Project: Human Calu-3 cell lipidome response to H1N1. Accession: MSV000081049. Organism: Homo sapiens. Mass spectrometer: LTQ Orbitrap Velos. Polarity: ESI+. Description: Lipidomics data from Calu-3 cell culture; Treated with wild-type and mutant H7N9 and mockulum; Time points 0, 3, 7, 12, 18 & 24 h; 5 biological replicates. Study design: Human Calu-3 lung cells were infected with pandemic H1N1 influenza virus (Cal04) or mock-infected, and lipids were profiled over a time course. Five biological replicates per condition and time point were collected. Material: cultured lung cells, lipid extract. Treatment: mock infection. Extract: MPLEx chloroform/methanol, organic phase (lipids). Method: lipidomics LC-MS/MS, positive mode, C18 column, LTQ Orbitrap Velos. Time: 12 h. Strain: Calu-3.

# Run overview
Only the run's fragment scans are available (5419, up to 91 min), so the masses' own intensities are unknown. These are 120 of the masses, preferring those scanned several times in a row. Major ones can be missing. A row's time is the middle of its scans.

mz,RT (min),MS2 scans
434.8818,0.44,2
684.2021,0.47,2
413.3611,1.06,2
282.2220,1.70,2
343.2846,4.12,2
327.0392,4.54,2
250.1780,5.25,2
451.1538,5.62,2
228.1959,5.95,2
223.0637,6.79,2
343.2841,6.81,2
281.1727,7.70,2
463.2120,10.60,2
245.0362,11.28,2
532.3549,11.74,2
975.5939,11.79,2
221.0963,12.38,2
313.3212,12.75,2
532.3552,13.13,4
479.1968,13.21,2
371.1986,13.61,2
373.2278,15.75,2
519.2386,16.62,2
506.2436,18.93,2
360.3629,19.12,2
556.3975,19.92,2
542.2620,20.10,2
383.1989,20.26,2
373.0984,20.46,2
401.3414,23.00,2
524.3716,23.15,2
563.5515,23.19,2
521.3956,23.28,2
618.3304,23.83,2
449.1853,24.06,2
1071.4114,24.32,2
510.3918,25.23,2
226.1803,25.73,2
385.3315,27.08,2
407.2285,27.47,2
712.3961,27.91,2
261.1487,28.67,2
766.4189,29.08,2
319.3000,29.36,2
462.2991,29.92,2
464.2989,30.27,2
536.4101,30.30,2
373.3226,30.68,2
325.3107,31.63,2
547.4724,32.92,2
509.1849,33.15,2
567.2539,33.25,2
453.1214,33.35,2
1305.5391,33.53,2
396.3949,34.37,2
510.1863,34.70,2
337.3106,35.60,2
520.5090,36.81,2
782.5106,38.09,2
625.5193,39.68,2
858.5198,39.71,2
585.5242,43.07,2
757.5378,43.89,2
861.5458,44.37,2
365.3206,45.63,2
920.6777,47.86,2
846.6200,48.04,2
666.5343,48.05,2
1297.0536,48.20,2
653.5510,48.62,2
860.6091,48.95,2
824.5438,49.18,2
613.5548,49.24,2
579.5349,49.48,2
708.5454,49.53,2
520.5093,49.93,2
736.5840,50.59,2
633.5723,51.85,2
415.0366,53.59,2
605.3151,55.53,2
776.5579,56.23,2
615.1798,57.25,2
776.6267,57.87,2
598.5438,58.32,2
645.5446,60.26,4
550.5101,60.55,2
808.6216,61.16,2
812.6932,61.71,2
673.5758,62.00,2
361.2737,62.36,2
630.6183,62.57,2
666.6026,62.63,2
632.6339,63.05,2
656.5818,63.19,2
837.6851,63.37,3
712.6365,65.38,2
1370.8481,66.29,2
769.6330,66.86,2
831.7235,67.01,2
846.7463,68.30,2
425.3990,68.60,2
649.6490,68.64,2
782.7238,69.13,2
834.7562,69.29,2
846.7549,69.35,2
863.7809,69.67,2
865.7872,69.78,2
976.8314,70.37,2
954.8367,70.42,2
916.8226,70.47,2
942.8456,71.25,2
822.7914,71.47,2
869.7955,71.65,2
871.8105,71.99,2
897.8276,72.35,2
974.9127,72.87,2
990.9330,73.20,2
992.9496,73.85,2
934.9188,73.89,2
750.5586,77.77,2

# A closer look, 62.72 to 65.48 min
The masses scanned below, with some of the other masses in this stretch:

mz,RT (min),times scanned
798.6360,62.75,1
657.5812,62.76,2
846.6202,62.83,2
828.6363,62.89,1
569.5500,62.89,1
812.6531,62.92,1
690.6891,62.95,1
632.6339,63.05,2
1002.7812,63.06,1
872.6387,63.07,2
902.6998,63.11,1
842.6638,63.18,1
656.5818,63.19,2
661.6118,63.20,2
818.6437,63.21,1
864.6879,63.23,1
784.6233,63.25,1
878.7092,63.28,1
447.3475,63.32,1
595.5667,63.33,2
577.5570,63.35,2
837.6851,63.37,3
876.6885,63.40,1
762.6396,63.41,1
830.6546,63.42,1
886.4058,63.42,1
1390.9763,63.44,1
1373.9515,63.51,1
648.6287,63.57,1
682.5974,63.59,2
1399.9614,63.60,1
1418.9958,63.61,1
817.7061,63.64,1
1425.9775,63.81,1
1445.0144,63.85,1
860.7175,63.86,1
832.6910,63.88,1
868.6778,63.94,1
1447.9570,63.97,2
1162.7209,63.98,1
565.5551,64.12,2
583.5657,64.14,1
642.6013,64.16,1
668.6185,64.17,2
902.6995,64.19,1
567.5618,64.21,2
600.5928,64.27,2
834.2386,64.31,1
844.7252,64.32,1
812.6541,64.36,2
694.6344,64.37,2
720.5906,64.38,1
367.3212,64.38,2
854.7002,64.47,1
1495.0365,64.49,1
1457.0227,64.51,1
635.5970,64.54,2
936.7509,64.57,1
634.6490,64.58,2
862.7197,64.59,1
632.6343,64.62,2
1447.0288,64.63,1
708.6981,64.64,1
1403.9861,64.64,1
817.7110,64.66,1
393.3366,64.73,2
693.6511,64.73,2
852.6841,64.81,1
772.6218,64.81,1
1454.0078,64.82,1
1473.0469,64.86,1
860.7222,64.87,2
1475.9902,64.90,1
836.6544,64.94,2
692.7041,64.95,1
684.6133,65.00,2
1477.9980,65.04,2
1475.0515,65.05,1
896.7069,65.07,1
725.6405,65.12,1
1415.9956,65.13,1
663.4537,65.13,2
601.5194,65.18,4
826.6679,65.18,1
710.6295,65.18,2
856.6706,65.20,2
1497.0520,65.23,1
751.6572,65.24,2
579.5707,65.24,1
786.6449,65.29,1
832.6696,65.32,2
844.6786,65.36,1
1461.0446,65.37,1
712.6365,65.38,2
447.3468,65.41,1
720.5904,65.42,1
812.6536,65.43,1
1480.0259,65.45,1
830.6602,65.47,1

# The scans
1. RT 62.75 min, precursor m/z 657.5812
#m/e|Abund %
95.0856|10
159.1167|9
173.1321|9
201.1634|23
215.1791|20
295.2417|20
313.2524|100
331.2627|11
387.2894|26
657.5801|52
The ion is C43H77O4+. Likely class: Glycerolipids.
Peak formulas, by exact mass:
657.5801 = C43H77O4+ precursor
387.2894 = C25H39O3+
331.2627 = C22H35O2+
313.2524 = C22H33O+
295.2417 = C22H31+
215.1791 = C16H23+
201.1634 = C15H21+
173.1321 = C13H17+
159.1167 = C12H15+
95.0856 = C7H11+

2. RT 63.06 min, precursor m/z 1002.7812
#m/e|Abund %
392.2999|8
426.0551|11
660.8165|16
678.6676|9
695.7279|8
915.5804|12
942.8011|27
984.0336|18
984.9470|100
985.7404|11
Tentative composition C56H108NO13+. This scan alone may not settle the call.

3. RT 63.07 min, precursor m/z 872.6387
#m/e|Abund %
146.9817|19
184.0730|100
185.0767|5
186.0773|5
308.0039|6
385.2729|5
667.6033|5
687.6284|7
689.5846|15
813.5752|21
C48H91NO10P+; most likely C48H90NO10P as [M+H]+. No structure assigned. Likely class: Glycerophospholipids.
Peak formulas, by exact mass:
687.6284 = C45H83O4+
667.6033 = C45H79O3+
184.0730 = C5H15NO4P+

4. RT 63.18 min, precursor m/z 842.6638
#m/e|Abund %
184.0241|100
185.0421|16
C48H93NO8P+; most likely C48H92NO8P as [M+H]+. No structure assigned. This scan alone may not settle the call.
Peak formulas, by exact mass:
184.0241 = C7H6NO5+

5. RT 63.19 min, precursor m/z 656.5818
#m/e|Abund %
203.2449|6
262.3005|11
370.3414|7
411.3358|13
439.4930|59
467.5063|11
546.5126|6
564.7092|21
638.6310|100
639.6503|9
The ion is C39H78NO6+. This scan alone may not settle the call.

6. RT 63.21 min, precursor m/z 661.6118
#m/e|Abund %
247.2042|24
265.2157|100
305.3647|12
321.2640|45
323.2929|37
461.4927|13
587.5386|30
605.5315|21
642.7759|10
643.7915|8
Tentative composition C43H81O4+.
Candidates for C43H80O4 [M+H]+, with the chance of each:
9-[(11Z,14Z)-henicosa-11,14-dienoyl]oxydocosanoic acid, CCCCCCC=CCC=CCCCCCCCCCC(=O)OC(CCCCCCCCCCCCC)CCCCCCCC(=O)O (8%)
9-[(9Z,12Z)-heptadeca-9,12-dienoyl]oxyhexacosanoic acid, CCCCC=CCC=CCCCCCCCC(=O)OC(CCCCCCCCCCCCCCCCC)CCCCCCCC(=O)O (5%)
8-hexacosanoyloxyheptadeca-9,12-dienoic acid, CCCCC=CCC=CC(CCCCCCC(=O)O)OC(=O)CCCCCCCCCCCCCCCCCCCCCCCCC (4%)
other (83%)
Peak formulas, by exact mass:
587.5386 = C39H71O3+ (loss of C4H10O)
323.2929 = C21H39O2+
265.2157 = C17H29O2+

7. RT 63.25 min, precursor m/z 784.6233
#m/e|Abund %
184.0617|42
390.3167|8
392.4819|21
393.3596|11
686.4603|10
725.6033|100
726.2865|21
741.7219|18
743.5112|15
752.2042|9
The ion is C45H87NO7P+. This scan alone may not settle the call.

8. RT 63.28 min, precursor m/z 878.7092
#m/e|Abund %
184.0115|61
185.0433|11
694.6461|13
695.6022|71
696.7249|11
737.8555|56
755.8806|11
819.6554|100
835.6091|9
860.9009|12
Tentative composition C49H98N3NaO6P+. This ion alone may not settle the call.

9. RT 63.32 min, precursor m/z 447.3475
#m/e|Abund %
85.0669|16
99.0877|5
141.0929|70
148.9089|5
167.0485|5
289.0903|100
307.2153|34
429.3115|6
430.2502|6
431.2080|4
Tentative composition C28H47O4+. This scan alone may not settle the call. Much of the strong signal is not assigned to this ion.

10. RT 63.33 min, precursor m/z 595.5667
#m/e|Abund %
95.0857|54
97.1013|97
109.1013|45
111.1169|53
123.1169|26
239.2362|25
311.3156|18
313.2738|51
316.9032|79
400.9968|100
Tentative composition C38H75O4+. Likely class: Glycerolipids.
Peak formulas, by exact mass:
313.2738 = C19H37O3+
239.2362 = C16H31O+
123.1169 = C9H15+
111.1169 = C8H15+
109.1013 = C8H13+
97.1013 = C7H13+
95.0857 = C7H11+

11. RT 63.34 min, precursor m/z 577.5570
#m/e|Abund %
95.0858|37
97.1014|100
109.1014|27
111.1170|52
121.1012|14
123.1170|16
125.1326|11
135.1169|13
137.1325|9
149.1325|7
Tentative formulas, best first: C38H73O3+, score 0.75. Under C38H73O3+: assigned ions: 149.1325 C11H17+, 137.1325 C10H17+, 135.1169 C10H15+, 125.1326 C9H17+, 123.1170 C9H15+, 121.1012 C9H13+, 111.1170 C8H15+, 109.1014 C8H13+, 97.1014 C7H13+, 95.0858 C7H11+.

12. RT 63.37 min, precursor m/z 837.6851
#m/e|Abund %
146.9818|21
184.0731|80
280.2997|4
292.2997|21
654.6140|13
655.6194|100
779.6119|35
The ion is C47H95N2NaO6P+.
Peak formulas, by exact mass:
654.6140 = C42H81NNaO2+
292.2997 = C20H38N+
280.2997 = C19H38N+
146.9818 = C2H5NaO4P+

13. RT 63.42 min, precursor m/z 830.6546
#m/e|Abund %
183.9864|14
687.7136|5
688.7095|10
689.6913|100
Tentative composition C47H91NO8P+. What was isolated is the M+2 isotope of that ion.

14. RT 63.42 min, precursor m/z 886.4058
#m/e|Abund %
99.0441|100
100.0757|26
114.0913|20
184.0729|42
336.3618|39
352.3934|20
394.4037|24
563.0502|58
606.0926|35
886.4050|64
By mass alone: 114.0913 C6H12NO+, 100.0757 C5H10NO+, 99.0441 C5H7O2+.

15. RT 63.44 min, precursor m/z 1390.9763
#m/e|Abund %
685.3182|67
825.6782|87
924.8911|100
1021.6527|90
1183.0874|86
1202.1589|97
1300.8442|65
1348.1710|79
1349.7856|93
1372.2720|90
Tentative composition C75H142NO17P2+.

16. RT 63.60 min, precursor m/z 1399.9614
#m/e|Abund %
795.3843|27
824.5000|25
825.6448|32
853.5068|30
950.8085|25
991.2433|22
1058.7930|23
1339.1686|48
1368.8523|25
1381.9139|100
Tentative composition C77H141O17P2+. This ion alone may not settle the call. Much of the strong signal is not assigned to this ion.

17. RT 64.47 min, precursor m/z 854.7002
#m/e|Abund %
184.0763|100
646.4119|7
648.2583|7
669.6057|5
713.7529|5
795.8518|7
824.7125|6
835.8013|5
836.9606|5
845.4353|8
Likely the lipid PC O-42:3 (C50H96NO7P, [M+H]+).
Peak formulas, by exact mass:
184.0763 = C12H10NO+

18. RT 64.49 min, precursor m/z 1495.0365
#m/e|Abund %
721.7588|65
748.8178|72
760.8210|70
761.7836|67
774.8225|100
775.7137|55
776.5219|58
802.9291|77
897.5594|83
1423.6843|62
Tentative composition C83H150NO17P2+. Much of the strong signal is not assigned to this ion.

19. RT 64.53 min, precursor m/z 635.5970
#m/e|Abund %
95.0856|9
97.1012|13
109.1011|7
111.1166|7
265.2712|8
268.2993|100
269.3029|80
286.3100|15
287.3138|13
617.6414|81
By mass alone: 111.1166 C8H15+, 109.1011 C8H13+, 97.1012 C7H13+, 95.0856 C7H11+.

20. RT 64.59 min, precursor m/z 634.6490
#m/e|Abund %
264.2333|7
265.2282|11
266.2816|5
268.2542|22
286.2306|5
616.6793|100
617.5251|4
Tentative composition C42H84NO2+. Much of the strong signal is not assigned to this ion.

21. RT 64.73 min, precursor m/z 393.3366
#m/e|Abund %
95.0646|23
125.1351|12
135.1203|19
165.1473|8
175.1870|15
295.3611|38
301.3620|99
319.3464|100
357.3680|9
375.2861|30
The ion is C25H45O3+. This scan alone may not settle the call.

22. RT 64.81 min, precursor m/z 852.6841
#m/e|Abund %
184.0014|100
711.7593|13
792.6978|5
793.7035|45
Tentative composition C50H95NO7P+. This ion alone may not settle the call.
Peak formulas, by exact mass:
184.0014 = C3H7NO6P+

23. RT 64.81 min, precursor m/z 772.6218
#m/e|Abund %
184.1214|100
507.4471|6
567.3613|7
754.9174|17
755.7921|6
Tentative composition C44H87NO7P+. Much of the strong signal is not assigned to this ion.

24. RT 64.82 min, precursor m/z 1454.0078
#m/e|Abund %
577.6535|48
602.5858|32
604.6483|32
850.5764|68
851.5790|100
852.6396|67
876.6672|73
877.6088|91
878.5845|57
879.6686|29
Tentative composition C81H147O17P2+. This ion alone may not settle the call. Much of the strong signal is not assigned to this ion.

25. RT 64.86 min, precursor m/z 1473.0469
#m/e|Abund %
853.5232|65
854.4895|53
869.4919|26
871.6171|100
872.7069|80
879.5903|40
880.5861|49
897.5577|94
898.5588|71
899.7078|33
Tentative composition C81H152NO17P2+. This ion alone may not settle the call. Much of the strong signal is not assigned to this ion.

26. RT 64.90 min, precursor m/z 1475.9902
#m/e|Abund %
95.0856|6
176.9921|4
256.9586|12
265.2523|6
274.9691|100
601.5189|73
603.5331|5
Tentative composition C81H146NaO17P2+. Likely class: Glycerophospholipids.
Peak formulas, by exact mass:
274.9691 = C3H10NaO9P2+
265.2523 = C18H33O+
256.9586 = C3H8NaO8P2+
176.9921 = C3H7NaO5P+
95.0856 = C7H11+

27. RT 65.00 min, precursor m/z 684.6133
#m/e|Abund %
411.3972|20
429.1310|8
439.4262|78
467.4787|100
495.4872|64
The ion is C41H82NO6+. This scan alone may not settle the call.

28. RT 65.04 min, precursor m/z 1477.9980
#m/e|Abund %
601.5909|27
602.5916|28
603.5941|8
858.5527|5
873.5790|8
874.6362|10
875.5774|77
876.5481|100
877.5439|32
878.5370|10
Tentative composition C81H146NaO17P2+. What was isolated is the M+2 isotope of that ion.

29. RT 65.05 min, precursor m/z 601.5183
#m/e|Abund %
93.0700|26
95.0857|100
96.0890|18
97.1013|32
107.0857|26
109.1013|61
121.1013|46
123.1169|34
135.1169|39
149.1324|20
C39H69O4+; most likely C39H70O5 as [M+H-H2O]+. No structure assigned.
Peak formulas, by exact mass:
149.1324 = C11H17+
135.1169 = C10H15+
123.1169 = C9H15+
121.1013 = C9H13+
109.1013 = C8H13+
107.0857 = C8H11+
97.1013 = C7H13+
95.0857 = C7H11+
93.0700 = C7H9+

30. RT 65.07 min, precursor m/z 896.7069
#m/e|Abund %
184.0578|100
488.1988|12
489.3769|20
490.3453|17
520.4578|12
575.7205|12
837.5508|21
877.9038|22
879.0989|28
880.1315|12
Tentative composition C52H99NO8P+. This scan alone may not settle the call.

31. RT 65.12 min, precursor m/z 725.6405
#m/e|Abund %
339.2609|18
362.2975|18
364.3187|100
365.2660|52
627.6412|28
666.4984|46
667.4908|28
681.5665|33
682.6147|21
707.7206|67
Tentative composition C43H85N2O6+. This ion alone may not settle the call.

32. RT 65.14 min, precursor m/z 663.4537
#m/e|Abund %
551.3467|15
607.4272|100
Likely Tris(2,4-di-tert-butylphenyl)phosphate, CC(C)(C)c1ccc(OP(=O)(Oc2ccc(C(C)(C)C)cc2C(C)(C)C)Oc2ccc(C(C)(C)C)cc2C(C)(C)C)c(C(C)(C)C)c1 (C42H63O4P, [M+H]+). Likely class: Organic phosphoric acids and derivatives. This scan alone may not settle the call.
Candidates for C42H63O4P [M+H]+, with the chance of each:
Tris(2,4-di-tert-butylphenyl)phosphate, CC(C)(C)c1ccc(OP(=O)(Oc2ccc(C(C)(C)C)cc2C(C)(C)C)Oc2ccc(C(C)(C)C)cc2C(C)(C)C)c(C(C)(C)C)c1 (80%)
tris(3,5-ditert-butylphenyl) phosphate, CC(C)(C)c1cc(OP(=O)(Oc2cc(C(C)(C)C)cc(C(C)(C)C)c2)Oc2cc(C(C)(C)C)cc(C(C)(C)C)c2)cc(C(C)(C)C)c1 (3%)
other (17%)
Peak formulas, by exact mass:
607.4272 = C39H60O3P+ (loss of C3H4O)

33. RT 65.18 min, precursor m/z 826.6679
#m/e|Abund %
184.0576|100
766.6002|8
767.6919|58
Tentative composition C48H93NO7P+.

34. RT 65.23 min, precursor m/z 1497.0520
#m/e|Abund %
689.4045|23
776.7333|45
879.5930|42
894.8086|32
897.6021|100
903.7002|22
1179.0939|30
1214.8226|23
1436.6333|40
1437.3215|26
Tentative composition C83H152NO17P2+. Much of the strong signal is not assigned to this ion.

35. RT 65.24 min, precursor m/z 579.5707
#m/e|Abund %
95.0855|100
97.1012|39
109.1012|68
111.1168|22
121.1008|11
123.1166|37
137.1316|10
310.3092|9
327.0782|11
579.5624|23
Tentative formulas, best first: C38H75O3+, score 0.69. The first would be C38H74O3 as [M+H]+. Under C38H75O3+: assigned ions: 137.1316 C10H17+, 123.1166 C9H15+, 121.1008 C9H13+, 111.1168 C8H15+, 109.1012 C8H13+, 97.1012 C7H13+, 95.0855 C7H11+.

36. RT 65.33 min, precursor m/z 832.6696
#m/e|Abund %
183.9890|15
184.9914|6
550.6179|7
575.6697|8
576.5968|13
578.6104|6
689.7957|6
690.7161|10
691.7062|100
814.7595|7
Tentative composition C47H93NO8P+. What was isolated is the M+2 isotope of that ion.

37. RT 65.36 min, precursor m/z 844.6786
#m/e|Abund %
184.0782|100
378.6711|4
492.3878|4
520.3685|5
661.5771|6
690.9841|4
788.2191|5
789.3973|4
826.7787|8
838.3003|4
Tentative composition C48H95NO8P+. Much of the strong signal is not assigned to this ion.

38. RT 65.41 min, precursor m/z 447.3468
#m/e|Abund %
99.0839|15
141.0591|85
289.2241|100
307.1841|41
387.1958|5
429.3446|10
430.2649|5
Tentative composition C28H47O4+. This scan alone may not settle the call. Much of the strong signal is not assigned to this ion.

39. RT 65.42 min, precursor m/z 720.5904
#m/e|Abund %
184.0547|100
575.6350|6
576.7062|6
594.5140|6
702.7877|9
Tentative composition C40H83NO7P+. Much of the strong signal is not assigned to this ion.

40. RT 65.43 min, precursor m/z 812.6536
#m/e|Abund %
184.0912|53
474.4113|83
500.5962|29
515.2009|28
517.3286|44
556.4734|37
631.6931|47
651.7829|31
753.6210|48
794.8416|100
Tentative composition C47H91NO7P+. This scan alone may not settle the call.

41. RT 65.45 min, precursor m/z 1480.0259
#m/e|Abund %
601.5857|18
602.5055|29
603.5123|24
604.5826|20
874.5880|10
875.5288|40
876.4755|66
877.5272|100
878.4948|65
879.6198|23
Tentative composition C83H149O17P2+. This ion alone may not settle the call. Much of the strong signal is not assigned to this ion.

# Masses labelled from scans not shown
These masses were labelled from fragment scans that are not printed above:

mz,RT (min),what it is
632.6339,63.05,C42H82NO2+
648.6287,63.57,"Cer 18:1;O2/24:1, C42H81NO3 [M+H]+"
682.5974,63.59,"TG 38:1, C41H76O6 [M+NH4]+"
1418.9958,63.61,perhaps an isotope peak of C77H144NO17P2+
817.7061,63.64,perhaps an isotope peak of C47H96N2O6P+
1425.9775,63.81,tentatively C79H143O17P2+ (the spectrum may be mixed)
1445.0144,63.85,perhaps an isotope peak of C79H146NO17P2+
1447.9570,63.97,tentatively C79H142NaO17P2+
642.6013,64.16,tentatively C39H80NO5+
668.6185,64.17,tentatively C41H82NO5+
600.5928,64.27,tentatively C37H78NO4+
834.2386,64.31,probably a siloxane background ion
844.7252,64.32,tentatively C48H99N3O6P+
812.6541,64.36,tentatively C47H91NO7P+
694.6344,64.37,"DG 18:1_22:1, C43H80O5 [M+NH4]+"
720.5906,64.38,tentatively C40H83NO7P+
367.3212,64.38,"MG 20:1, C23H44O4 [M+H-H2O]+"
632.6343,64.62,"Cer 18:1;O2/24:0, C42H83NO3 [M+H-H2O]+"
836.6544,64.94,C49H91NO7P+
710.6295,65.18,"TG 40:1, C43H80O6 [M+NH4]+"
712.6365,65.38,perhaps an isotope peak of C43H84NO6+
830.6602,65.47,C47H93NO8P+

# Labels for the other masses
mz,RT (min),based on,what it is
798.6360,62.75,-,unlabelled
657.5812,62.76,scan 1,C43H77O4+
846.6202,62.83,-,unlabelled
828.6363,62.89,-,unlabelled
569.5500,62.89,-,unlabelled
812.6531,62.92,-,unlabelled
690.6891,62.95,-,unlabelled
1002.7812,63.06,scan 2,tentatively C56H108NO13+
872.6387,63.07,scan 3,probably C48H90NO10P [M+H]+
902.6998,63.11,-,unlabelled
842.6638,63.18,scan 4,probably C48H92NO8P [M+H]+
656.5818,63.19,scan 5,probably C39H78NO6+
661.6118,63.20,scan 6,tentatively C43H81O4+
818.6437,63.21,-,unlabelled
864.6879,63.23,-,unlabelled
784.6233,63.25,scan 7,probably C45H87NO7P+
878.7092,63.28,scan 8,tentatively C49H98N3NaO6P+
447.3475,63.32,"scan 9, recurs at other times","tentatively C28H47O4+ (the spectrum may be mixed) (perhaps background, or a peak's tail)"
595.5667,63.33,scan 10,tentatively C38H75O4+
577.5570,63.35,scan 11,unlabelled
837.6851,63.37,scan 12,C47H95N2NaO6P+
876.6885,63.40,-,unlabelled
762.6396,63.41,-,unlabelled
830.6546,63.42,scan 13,perhaps an isotope peak of C47H91NO8P+
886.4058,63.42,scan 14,unlabelled
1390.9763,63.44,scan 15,tentatively C75H142NO17P2+
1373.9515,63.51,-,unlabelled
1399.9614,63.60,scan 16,tentatively C77H141O17P2+ (the spectrum may be mixed)
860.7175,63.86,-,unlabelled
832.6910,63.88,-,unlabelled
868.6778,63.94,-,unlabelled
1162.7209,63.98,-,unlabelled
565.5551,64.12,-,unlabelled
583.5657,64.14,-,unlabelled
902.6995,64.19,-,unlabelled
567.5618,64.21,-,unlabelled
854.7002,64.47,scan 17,"likely PC O-42:3, C50H96NO7P [M+H]+"
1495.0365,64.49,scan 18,tentatively C83H150NO17P2+ (the spectrum may be mixed)
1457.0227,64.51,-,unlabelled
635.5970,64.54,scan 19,unlabelled
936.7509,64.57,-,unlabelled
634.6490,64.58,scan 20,tentatively C42H84NO2+ (the spectrum may be mixed)
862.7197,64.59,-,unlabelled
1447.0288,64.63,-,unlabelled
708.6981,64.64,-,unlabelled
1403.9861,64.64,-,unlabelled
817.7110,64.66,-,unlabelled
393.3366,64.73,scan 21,probably C25H45O3+
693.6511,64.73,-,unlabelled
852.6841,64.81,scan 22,tentatively C50H95NO7P+
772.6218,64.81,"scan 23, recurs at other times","tentatively C44H87NO7P+ (the spectrum may be mixed) (perhaps background, or a peak's tail)"
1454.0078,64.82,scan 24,tentatively C81H147O17P2+ (the spectrum may be mixed)
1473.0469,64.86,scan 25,tentatively C81H152NO17P2+ (the spectrum may be mixed)
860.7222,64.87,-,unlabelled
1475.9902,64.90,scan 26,tentatively C81H146NaO17P2+
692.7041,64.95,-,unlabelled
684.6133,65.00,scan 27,probably C41H82NO6+
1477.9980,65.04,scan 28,perhaps an isotope peak of C81H146NaO17P2+
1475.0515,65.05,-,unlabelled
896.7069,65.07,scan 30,tentatively C52H99NO8P+
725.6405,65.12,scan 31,tentatively C43H85N2O6+
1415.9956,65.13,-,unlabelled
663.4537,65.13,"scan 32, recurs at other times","likely Tris(2,4-di-tert-butylphenyl)phosphate, C42H63O4P [M+H]+, usually a lab contaminant (perhaps background, or a peak's tail)"
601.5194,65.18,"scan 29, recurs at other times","probably C39H70O5 [M+H-H2O]+ (perhaps background, or a peak's tail)"
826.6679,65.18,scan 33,tentatively C48H93NO7P+
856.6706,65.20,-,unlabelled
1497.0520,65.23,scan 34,tentatively C83H152NO17P2+ (the spectrum may be mixed)
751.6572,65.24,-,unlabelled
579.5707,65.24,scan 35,unlabelled
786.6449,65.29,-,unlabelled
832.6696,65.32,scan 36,perhaps an isotope peak of C47H93NO8P+
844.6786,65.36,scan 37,tentatively C48H95NO8P+ (the spectrum may be mixed)
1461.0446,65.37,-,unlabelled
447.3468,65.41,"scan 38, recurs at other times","tentatively C28H47O4+ (the spectrum may be mixed) (perhaps background, or a peak's tail)"
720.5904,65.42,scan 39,tentatively C40H83NO7P+ (the spectrum may be mixed)
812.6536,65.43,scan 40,tentatively C47H91NO7P+
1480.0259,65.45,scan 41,tentatively C83H149O17P2+ (the spectrum may be mixed)